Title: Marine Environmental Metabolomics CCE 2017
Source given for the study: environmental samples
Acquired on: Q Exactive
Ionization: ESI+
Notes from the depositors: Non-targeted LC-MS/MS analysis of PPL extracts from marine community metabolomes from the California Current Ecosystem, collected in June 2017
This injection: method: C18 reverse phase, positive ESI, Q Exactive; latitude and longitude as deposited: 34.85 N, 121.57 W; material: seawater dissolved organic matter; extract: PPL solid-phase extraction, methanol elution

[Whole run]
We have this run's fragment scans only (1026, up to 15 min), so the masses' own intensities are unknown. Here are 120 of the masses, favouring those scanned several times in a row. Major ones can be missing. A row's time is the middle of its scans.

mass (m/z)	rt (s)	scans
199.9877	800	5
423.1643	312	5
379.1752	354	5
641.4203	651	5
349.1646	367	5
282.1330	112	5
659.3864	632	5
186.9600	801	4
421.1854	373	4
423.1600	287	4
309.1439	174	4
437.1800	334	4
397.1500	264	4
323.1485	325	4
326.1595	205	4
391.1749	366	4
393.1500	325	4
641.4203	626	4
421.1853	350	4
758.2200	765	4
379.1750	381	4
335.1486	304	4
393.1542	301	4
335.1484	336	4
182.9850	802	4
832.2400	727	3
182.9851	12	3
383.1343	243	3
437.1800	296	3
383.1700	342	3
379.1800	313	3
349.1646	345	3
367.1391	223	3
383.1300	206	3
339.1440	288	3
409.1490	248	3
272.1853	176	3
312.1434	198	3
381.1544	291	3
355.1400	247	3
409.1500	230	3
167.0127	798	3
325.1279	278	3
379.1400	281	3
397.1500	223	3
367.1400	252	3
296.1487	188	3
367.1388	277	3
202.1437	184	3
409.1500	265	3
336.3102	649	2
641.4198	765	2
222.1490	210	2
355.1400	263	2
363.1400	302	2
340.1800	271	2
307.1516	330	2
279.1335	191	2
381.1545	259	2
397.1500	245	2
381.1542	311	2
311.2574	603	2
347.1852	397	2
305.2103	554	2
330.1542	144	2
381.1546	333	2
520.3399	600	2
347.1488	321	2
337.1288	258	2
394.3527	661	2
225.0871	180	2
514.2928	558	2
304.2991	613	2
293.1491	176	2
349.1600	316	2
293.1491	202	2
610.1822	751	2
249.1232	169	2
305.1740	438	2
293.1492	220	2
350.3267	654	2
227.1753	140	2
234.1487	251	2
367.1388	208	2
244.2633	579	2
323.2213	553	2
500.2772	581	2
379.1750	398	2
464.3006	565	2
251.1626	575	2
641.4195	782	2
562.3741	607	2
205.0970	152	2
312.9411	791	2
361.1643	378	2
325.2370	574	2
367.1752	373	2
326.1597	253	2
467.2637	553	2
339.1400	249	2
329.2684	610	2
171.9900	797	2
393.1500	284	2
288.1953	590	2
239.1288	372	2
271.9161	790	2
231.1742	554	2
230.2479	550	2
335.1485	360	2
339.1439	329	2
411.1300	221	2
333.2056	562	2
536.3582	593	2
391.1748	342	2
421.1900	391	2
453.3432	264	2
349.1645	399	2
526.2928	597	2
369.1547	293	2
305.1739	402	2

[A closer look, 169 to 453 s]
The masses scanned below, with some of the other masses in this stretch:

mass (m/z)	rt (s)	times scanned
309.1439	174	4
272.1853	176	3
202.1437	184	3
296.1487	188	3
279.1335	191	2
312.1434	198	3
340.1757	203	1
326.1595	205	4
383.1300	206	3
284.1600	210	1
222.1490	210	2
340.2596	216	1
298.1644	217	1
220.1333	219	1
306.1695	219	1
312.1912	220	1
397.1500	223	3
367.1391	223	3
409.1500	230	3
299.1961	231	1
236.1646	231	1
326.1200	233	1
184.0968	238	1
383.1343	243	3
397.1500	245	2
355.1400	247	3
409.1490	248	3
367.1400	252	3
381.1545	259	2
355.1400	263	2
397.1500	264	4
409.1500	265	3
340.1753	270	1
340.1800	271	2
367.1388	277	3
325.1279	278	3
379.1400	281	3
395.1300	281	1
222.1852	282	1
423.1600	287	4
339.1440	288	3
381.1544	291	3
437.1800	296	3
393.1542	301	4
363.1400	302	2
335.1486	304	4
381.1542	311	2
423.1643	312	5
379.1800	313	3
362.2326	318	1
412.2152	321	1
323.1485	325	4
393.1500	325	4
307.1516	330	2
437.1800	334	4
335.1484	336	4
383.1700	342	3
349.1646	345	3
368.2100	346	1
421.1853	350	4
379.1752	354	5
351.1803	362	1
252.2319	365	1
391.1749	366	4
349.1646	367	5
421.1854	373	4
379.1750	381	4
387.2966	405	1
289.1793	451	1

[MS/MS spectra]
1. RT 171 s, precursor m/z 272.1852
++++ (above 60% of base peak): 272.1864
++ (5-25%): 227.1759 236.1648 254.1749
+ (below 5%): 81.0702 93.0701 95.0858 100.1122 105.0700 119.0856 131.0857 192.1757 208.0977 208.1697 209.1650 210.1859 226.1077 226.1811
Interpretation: The ion is C14H26NO4+. This scan alone may not settle the call. (p = 0.92).
Assigned peaks:
272.1864: C14H26NO4+ (precursor)
254.1749: C14H24NO3+ (loss of H2O)
236.1648: C14H22NO2+ (loss of 2 H2O)
226.1811: C13H24NO2+ (loss of CH2O2)
210.1859: C13H24NO+ (loss of CH2O3)
208.1697: C13H22NO+ (loss of CH2O2 + H2O)
192.1757: C13H22N+ (loss of CH4O4)
131.0857: C10H11+
119.0856: C9H11+
105.0700: C8H9+
100.1122: C6H14N+ (loss of C8H12O4)
95.0858: C7H11+ (loss of C7H15NO4)
93.0701: C7H9+ (loss of C7H17NO4)
81.0702: C6H9+ (loss of C8H17NO4)

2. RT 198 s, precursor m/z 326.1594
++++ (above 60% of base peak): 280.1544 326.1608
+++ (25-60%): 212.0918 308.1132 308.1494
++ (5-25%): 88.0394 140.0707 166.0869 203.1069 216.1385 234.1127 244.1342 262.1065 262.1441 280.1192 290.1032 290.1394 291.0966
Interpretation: C16H24NO6+; most likely C16H23NO6 as [M+H]+. No structure assigned. (p = 0.96).
Assigned peaks:
326.1608: C16H24NO6+ (precursor)
308.1494: C16H22NO5+ (loss of H2O)
290.1394: C16H20NO4+ (loss of 2 H2O)
280.1544: C15H22NO4+ (loss of CH2O2)
280.1192: C14H18NO5+ (loss of C2H6O)
262.1441: C15H20NO3+ (loss of CH2O2 + H2O)
262.1065: C14H16NO4+
244.1342: C15H18NO2+
234.1127: C13H16NO3+ (loss of C3H8O3)
216.1385: C14H18NO+ (loss of C2H6O5)
212.0918: C10H14NO4+ (loss of C6H10O2)
203.1069: C13H15O2+ (loss of C3H9NO4)
166.0869: C9H12NO2+ (loss of C7H12O4)
140.0707: C7H10NO2+ (loss of C9H14O4)
88.0394: C3H6NO2+

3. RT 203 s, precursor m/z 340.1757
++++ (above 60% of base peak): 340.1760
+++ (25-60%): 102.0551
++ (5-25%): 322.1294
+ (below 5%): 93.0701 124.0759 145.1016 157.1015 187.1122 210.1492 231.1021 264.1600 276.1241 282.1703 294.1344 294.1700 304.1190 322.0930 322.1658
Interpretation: Ion formula probably C17H26NO6+. This ion alone may not settle the call. (p = 0.53).
Assigned peaks:
340.1760: C17H26NO6+ (precursor)
322.1658: C17H24NO5+ (loss of H2O)
294.1700: C16H24NO4+ (loss of CH2O2)
294.1344: C15H20NO5+ (loss of C2H6O)
282.1703: C15H24NO4+ (loss of C2H2O2)
276.1241: C15H18NO4+
264.1600: C15H22NO3+ (loss of C2H4O3)
231.1021: C14H15O3+
210.1492: C12H20NO2+ (loss of C5H6O4)
187.1122: C13H15O+ (loss of C4H11NO5)
157.1015: C12H13+ (loss of C5H13NO6)
124.0759: C7H10NO+
102.0551: C4H8NO2+
93.0701: C7H9+

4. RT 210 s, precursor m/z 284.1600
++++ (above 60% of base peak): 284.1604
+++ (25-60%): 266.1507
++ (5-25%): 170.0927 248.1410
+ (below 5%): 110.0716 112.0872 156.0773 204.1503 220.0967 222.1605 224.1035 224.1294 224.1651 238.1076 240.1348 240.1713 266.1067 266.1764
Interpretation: Ion formula probably C13H22N3O4+. (p = 0.85).
Assigned peaks:
284.1604: C13H22N3O4+ (precursor)
266.1507: C13H20N3O3+ (loss of H2O)
240.1713: C12H22N3O2+ (loss of CO2)
240.1348: C11H18N3O3+ (loss of C2H4O)
238.1076: C12H16NO4+ (loss of CH6N2)
224.1035: C10H14N3O3+ (loss of C3H8O)
222.1605: C12H20N3O+ (loss of CH2O3)
220.0967: C12H14NO3+
204.1503: C12H18N3+ (loss of CH4O4)
170.0927: C7H12N3O2+ (loss of C6H10O2)
156.0773: C6H10N3O2+ (loss of C7H12O2)
112.0872: C5H10N3+ (loss of C8H12O4)
110.0716: C5H8N3+ (loss of C8H14O4)

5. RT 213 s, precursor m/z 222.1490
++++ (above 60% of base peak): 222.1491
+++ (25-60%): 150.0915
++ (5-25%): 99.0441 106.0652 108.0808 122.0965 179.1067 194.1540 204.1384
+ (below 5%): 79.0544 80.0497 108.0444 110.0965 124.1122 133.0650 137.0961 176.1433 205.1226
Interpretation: The ion is C13H20NO2+. (p = 1.00).
Assigned peaks:
222.1491: C13H20NO2+ (precursor)
205.1226: C13H17O2+ (loss of NH3)
204.1384: C13H18NO+ (loss of H2O)
194.1540: C12H20NO+ (loss of CO)
179.1067: C11H15O2+ (loss of C2H5N)
176.1433: C12H18N+ (loss of CH2O2)
150.0915: C9H12NO+ (loss of C4H8O)
137.0961: C9H13O+ (loss of C4H7NO)
133.0650: C9H9O+ (loss of C4H11NO)
124.1122: C8H14N+ (loss of C5H6O2)
122.0965: C8H12N+ (loss of C5H8O2)
110.0965: C7H12N+ (loss of C6H8O2)
108.0808: C7H10N+ (loss of C6H10O2)
108.0444: C6H6NO+ (loss of C7H14O)
106.0652: C7H8N+ (loss of C6H12O2)
99.0441: C5H7O2+ (loss of C8H13N)
80.0497: C5H6N+ (loss of C8H14O2)
79.0544: C6H7+ (loss of C7H13NO2)

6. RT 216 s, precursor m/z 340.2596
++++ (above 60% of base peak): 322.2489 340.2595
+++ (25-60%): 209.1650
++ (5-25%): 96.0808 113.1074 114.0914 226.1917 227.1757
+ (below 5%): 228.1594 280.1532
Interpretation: The ion is C18H34N3O3+. (p = 0.99). Class: Lactams.
Assigned peaks:
340.2595: C18H34N3O3+ (precursor)
322.2489: C18H32N3O2+ (loss of H2O)
227.1757: C12H23N2O2+ (loss of C6H11NO)
226.1917: C12H24N3O+ (loss of C6H10O2)
209.1650: C12H21N2O+ (loss of C6H13NO2)
114.0914: C6H12NO+
113.1074: C6H13N2+
96.0808: C6H10N+

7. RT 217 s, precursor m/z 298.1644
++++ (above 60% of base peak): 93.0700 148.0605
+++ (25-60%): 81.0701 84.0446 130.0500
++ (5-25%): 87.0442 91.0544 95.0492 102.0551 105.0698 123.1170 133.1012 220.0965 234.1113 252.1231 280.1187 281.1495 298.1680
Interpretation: Level 3: related to the [M+H]+ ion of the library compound, CC(=CCNC(CCC(=O)O)C(=O)O)CCC=C(C)C(=O)O, with -O (-15.9949 Da). Formula C15H23NO5, [M+H]+. The scaffold is a hypothesis.
Assigned peaks:
298.1680: C15H24NO5+ (precursor)
148.0605: C5H10NO4+ (loss of C10H14O)
133.1012: C10H13+ (loss of C5H11NO5)
130.0500: C5H8NO3+ (loss of C10H16O2)
123.1170: C9H15+ (loss of C6H9NO5)
105.0698: C8H9+ (loss of C7H15NO5)
102.0551: C4H8NO2+ (loss of C11H16O3)
95.0492: C6H7O+
93.0700: C7H9+
91.0544: C7H7+
84.0446: C4H6NO+
81.0701: C6H9+

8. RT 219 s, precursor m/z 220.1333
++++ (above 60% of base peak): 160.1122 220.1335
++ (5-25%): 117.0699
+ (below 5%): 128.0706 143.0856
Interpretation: The ion is C13H18NO2+. (p = 0.99).
Chance of each structure for C13H17NO2 [M+H]+:
methyl (2S,5R)-5-benzylpyrrolidine-2-carboxylate, COC(=O)C1CCC(Cc2ccccc2)N1, p=30%
methyl 6-phenylpiperidine-2-carboxylate, COC(=O)C1CCCC(c2ccccc2)N1, p=3%
none of these, p=67%
Assigned peaks:
220.1335: C13H18NO2+ (precursor)
160.1122: C11H14N+ (loss of C2H4O2)
143.0856: C11H11+ (loss of C2H7NO2)
117.0699: C9H9+ (loss of C4H9NO2)

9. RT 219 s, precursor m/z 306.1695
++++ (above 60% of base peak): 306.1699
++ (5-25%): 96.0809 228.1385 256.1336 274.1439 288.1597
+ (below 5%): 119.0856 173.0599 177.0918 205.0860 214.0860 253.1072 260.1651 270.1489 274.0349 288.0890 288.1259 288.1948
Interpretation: C17H24NO4+; most likely C17H23NO4 as [M+H]+. No structure assigned. (p = 0.89).
Assigned peaks:
306.1699: C17H24NO4+ (precursor)
288.1597: C17H22NO3+ (loss of H2O)
274.1439: C16H20NO3+ (loss of CH4O)
270.1489: C17H20NO2+ (loss of 2 H2O)
260.1651: C16H22NO2+ (loss of CH2O2)
256.1336: C16H18NO2+
228.1385: C15H18NO+ (loss of C2H6O3)
205.0860: C12H13O3+ (loss of C5H11NO)
177.0918: C11H13O2+ (loss of C6H11NO2)
173.0599: C11H9O2+ (loss of C6H15NO2)
119.0856: C9H11+ (loss of C8H13NO4)
96.0809: C6H10N+

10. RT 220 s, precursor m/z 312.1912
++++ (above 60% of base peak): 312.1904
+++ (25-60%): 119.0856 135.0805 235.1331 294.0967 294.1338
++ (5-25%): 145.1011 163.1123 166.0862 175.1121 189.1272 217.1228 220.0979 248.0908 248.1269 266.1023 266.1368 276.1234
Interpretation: Fragments with one fitting formula: 163.1123 C11H15O+, 135.0805 C9H11O+, 119.0856 C9H11+. No confident formula. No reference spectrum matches.

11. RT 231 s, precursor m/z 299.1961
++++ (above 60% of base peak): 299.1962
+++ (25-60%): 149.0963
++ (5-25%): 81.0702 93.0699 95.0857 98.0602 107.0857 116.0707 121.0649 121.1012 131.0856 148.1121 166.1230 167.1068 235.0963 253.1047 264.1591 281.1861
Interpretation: Ion C15H27N2O4+; neutral C15H26N2O4, RDBE 4; structure open.
Assigned peaks:
299.1962: C15H27N2O4+ (precursor)
281.1861: C15H25N2O3+ (loss of H2O)
264.1591: C15H22NO3+ (loss of H2O + NH3)
167.1068: C10H15O2+ (loss of C5H12N2O2)
166.1230: C10H16NO+ (loss of C5H11NO3)
149.0963: C10H13O+ (loss of C5H14N2O3)
148.1121: C10H14N+ (loss of C5H13NO4)
131.0856: C10H11+
121.1012: C9H13+ (loss of C6H14N2O4)
121.0649: C8H9O+ (loss of C7H18N2O3)
116.0707: C5H10NO2+ (loss of C10H17NO2)
107.0857: C8H11+ (loss of C7H16N2O4)
98.0602: C5H8NO+
95.0857: C7H11+
93.0699: C7H9+
81.0702: C6H9+

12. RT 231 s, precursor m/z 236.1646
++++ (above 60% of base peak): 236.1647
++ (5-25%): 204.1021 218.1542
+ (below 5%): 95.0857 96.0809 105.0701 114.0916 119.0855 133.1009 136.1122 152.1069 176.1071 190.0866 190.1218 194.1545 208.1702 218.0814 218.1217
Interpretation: The ion is C14H22NO2+. (p = 1.00).
Assigned peaks:
236.1647: C14H22NO2+ (precursor)
218.1542: C14H20NO+ (loss of H2O)
194.1545: C12H20NO+ (loss of C2H2O)
190.1218: C12H16NO+ (loss of C2H6O)
176.1071: C11H14NO+ (loss of C3H8O)
152.1069: C9H14NO+ (loss of C5H8O)
136.1122: C9H14N+ (loss of C5H8O2)
119.0855: C9H11+ (loss of C5H11NO2)
114.0916: C6H12NO+ (loss of C8H10O)
105.0701: C8H9+ (loss of C6H13NO2)
96.0809: C6H10N+ (loss of C8H12O2)

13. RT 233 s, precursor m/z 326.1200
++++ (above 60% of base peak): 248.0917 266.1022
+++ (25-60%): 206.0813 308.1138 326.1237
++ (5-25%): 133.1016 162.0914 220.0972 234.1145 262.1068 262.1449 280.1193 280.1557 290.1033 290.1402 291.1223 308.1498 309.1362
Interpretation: Fragments with one fitting formula: 133.1016 C10H13+. No confident formula. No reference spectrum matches.

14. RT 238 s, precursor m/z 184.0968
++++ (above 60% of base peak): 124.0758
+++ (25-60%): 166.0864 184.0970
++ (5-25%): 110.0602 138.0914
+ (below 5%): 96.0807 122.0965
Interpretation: C9H14NO3+; most likely C9H13NO3 as [M+H]+. No structure assigned. (p = 0.91).
Chance of each structure for C9H13NO3 [M+H]+:
CC1(C)OC(=O)C2C(=O)NCCC21, p=7%
O=C(O)CC12CCCN1C(=O)CC2 (in silico), p=4%
none of these, p=89%
Assigned peaks:
184.0970: C9H14NO3+ (precursor)
166.0864: C9H12NO2+ (loss of H2O)
138.0914: C8H12NO+ (loss of CH2O2)
124.0758: C7H10NO+ (loss of C2H4O2)
110.0602: C6H8NO+ (loss of C3H6O2)

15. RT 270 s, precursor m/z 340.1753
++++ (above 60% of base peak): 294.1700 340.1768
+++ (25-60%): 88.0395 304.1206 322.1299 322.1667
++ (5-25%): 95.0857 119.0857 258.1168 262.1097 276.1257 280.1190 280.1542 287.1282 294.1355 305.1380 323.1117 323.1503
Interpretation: C17H26NO6+; most likely C17H25NO6 as [M+H]+. No structure assigned. (p = 0.82).
Assigned peaks:
340.1768: C17H26NO6+ (precursor)
323.1503: C17H23O6+ (loss of NH3)
305.1380: C17H21O5+ (loss of H2O + NH3)
294.1700: C16H24NO4+ (loss of CH2O2)
287.1282: C17H19O4+ (loss of 2 H2O + NH3)
280.1542: C15H22NO4+ (loss of C2H4O2)
280.1190: C14H18NO5+ (loss of C3H8O)
119.0857: C9H11+
95.0857: C7H11+
88.0395: C3H6NO2+

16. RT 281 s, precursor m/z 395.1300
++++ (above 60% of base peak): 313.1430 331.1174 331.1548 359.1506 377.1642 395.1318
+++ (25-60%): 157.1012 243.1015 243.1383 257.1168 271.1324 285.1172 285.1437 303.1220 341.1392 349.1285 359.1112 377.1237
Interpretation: Fragments with one fitting formula: 157.1012 C12H13+. No confident formula. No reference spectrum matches.

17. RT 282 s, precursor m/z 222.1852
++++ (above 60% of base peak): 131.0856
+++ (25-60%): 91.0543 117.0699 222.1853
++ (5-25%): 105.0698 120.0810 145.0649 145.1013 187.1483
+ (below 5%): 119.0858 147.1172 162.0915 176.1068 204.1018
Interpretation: The ion is C14H24NO+.

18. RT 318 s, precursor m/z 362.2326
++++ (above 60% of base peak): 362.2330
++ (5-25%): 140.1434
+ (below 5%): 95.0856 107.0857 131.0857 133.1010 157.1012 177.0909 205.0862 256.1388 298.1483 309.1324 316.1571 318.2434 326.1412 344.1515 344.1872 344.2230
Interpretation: C21H32NO4+; most likely C21H31NO4 as [M+H]+. No structure assigned. (p = 0.79).
Assigned peaks:
362.2330: C21H32NO4+ (precursor)
344.2230: C21H30NO3+ (loss of H2O)
318.2434: C20H32NO2+ (loss of CO2)
205.0862: C12H13O3+ (loss of C9H19NO)
177.0909: C11H13O2+ (loss of C10H19NO2)
157.1012: C12H13+
140.1434: C9H18N+
133.1010: C10H13+
131.0857: C10H11+
107.0857: C8H11+
95.0856: C7H11+

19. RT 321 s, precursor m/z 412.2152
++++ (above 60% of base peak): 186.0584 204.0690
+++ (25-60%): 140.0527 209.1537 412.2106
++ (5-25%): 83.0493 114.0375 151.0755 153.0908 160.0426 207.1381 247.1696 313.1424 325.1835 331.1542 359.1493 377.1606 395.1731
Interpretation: Candidate ion formulas, none certain: C21H34NO5S+, score 0.57. Top candidate: [M+H]+ of C21H33NO5S. If C21H34NO5S+: assigned ions: 325.1835 C18H29O3S+, 247.1696 C16H23O2+, 209.1537 C13H21O2+, 207.1381 C13H19O2+, 204.0690 C8H14NO3S+, 186.0584 C8H12NO2S+, 160.0426 C6H10NO2S+, 153.0908 C9H13O2+, 151.0755 C9H11O2+, 140.0527 C7H10NS+, 114.0375 C5H8NS+, 83.0493 C5H7O+. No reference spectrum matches.

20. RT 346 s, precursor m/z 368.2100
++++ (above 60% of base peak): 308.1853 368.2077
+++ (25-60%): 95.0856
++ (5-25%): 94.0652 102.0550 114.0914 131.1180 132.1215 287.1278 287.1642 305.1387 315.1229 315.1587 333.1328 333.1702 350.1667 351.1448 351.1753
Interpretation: Fragments with one fitting formula: 131.1180 C6H15N2O+, 114.0914 C6H12NO+, 102.0550 C4H8NO2+, 95.0856 C7H11+, 94.0652 C6H8N+. No confident formula. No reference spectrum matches.

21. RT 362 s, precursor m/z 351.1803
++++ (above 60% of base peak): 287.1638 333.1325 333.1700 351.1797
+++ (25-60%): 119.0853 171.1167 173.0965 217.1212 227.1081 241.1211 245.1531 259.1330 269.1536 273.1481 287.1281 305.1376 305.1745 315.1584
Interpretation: C19H27O6+; most likely C19H26O6 as [M+H]+. No structure assigned. (p = 0.88).
Assigned peaks:
351.1797: C19H27O6+ (precursor)
333.1700: C19H25O5+ (loss of H2O)
315.1584: C19H23O4+ (loss of 2 H2O)
305.1745: C18H25O4+ (loss of CH2O2)
305.1376: C17H21O5+ (loss of C2H6O)
287.1638: C18H23O3+ (loss of CH2O2 + H2O)
287.1281: C17H19O4+
273.1481: C17H21O3+ (loss of C2H6O3)
269.1536: C18H21O2+
259.1330: C16H19O3+ (loss of C3H8O3)
245.1531: C16H21O2+ (loss of C3H6O4)
173.0965: C12H13O+ (loss of C7H14O5)
171.1167: C13H15+ (loss of C6H12O6)
119.0853: C9H11+

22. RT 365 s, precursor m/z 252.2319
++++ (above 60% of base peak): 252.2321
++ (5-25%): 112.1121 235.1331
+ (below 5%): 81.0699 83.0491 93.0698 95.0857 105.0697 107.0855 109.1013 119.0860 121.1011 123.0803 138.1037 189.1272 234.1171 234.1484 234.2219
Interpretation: C16H30NO+; most likely C16H29NO as [M+H]+. No structure assigned. (p = 0.75).
Assigned peaks:
252.2321: C16H30NO+ (precursor)
234.2219: C16H28N+ (loss of H2O)
123.0803: C8H11O+ (loss of C8H19N)
121.1011: C9H13+ (loss of C7H17NO)
119.0860: C9H11+
112.1121: C7H14N+ (loss of C9H16O)
109.1013: C8H13+ (loss of C8H17NO)
107.0855: C8H11+ (loss of C8H19NO)
105.0697: C8H9+
95.0857: C7H11+ (loss of C9H19NO)
93.0698: C7H9+ (loss of C9H21NO)
83.0491: C5H7O+ (loss of C11H23N)
81.0699: C6H9+ (loss of C10H21NO)

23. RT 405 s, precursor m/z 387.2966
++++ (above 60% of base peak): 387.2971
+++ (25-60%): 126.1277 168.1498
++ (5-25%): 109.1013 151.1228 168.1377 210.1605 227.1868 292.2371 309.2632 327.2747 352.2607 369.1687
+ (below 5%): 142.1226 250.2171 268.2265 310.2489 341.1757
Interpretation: Precursor loses H2O + NH3 to 352.2607, C2H4O2 to 327.2747. Fragments with one fitting formula: 168.1498 C9H18N3+, 151.1228 C9H15N2+, 142.1226 C8H16NO+, 126.1277 C8H16N+, 109.1013 C8H13+. Candidate ion formulas, none certain: C19H39N4O4+, score 0.26. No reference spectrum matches.

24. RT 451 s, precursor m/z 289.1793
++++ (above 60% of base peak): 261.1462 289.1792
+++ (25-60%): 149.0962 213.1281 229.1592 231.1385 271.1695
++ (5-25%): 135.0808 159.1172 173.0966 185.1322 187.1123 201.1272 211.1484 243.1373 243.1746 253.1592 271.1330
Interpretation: The ion is C18H25O3+. (p = 1.00).
Assigned peaks:
289.1792: C18H25O3+ (precursor)
271.1695: C18H23O2+ (loss of H2O)
253.1592: C18H21O+ (loss of 2 H2O)
243.1746: C17H23O+ (loss of CH2O2)
243.1373: C16H19O2+ (loss of C2H6O)
231.1385: C15H19O2+ (loss of C3H6O)
229.1592: C16H21O+ (loss of C2H4O2)
213.1281: C15H17O+ (loss of C3H8O2)
211.1484: C16H19+ (loss of C2H6O3)
201.1272: C14H17O+ (loss of C4H8O2)
187.1123: C13H15O+ (loss of C5H10O2)
185.1322: C14H17+ (loss of C4H8O3)
173.0966: C12H13O+ (loss of C6H12O2)
159.1172: C12H15+ (loss of C6H10O3)
149.0962: C10H13O+ (loss of C8H12O2)
135.0808: C9H11O+ (loss of C9H14O2)

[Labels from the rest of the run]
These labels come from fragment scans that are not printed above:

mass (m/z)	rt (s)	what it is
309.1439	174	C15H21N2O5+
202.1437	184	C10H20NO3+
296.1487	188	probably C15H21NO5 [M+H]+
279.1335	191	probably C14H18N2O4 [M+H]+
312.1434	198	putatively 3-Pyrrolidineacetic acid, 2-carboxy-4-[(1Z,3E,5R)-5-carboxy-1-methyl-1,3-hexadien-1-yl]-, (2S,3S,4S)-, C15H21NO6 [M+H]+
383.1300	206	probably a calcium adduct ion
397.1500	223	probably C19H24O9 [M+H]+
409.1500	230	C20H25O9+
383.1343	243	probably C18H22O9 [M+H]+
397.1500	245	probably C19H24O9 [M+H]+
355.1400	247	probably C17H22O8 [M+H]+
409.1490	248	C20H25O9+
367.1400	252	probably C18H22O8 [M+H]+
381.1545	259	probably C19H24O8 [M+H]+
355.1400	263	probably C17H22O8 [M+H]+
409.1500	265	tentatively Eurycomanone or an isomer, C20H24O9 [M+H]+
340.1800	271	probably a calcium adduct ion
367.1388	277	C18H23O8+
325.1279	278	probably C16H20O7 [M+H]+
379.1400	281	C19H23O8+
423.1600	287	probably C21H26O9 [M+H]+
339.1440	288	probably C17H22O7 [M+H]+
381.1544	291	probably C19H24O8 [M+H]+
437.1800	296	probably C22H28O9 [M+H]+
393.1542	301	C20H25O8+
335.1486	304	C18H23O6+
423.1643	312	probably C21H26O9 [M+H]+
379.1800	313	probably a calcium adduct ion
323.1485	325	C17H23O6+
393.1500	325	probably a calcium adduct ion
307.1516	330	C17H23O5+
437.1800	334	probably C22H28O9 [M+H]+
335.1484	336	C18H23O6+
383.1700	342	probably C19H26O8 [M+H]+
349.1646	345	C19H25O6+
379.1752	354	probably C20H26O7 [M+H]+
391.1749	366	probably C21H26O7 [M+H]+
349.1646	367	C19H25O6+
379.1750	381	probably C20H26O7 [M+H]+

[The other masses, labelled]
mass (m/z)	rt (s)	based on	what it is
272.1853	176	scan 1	probably C14H26NO4+
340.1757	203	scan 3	tentatively C17H26NO6+
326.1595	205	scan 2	probably C16H23NO6 [M+H]+
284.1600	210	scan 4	tentatively C13H22N3O4+
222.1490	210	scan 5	C13H20NO2+
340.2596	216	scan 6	C18H34N3O3+
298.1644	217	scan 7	probably C15H23NO5 [M+H]+
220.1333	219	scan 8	C13H18NO2+
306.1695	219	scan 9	probably C17H23NO4 [M+H]+
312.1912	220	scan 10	unlabelled
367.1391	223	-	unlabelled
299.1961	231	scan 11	C15H27N2O4+
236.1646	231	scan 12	C14H22NO2+
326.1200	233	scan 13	unlabelled
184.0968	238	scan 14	probably C9H13NO3 [M+H]+
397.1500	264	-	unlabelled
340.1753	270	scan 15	probably C17H25NO6 [M+H]+
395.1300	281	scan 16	unlabelled
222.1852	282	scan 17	probably C14H24NO+
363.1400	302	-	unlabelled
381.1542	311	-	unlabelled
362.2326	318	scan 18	probably C21H31NO4 [M+H]+
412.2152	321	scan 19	unlabelled
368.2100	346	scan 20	unlabelled
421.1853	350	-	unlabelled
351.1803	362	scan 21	probably C19H26O6 [M+H]+
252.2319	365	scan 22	probably C16H29NO [M+H]+
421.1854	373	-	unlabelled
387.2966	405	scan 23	unlabelled
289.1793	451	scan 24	C18H25O3+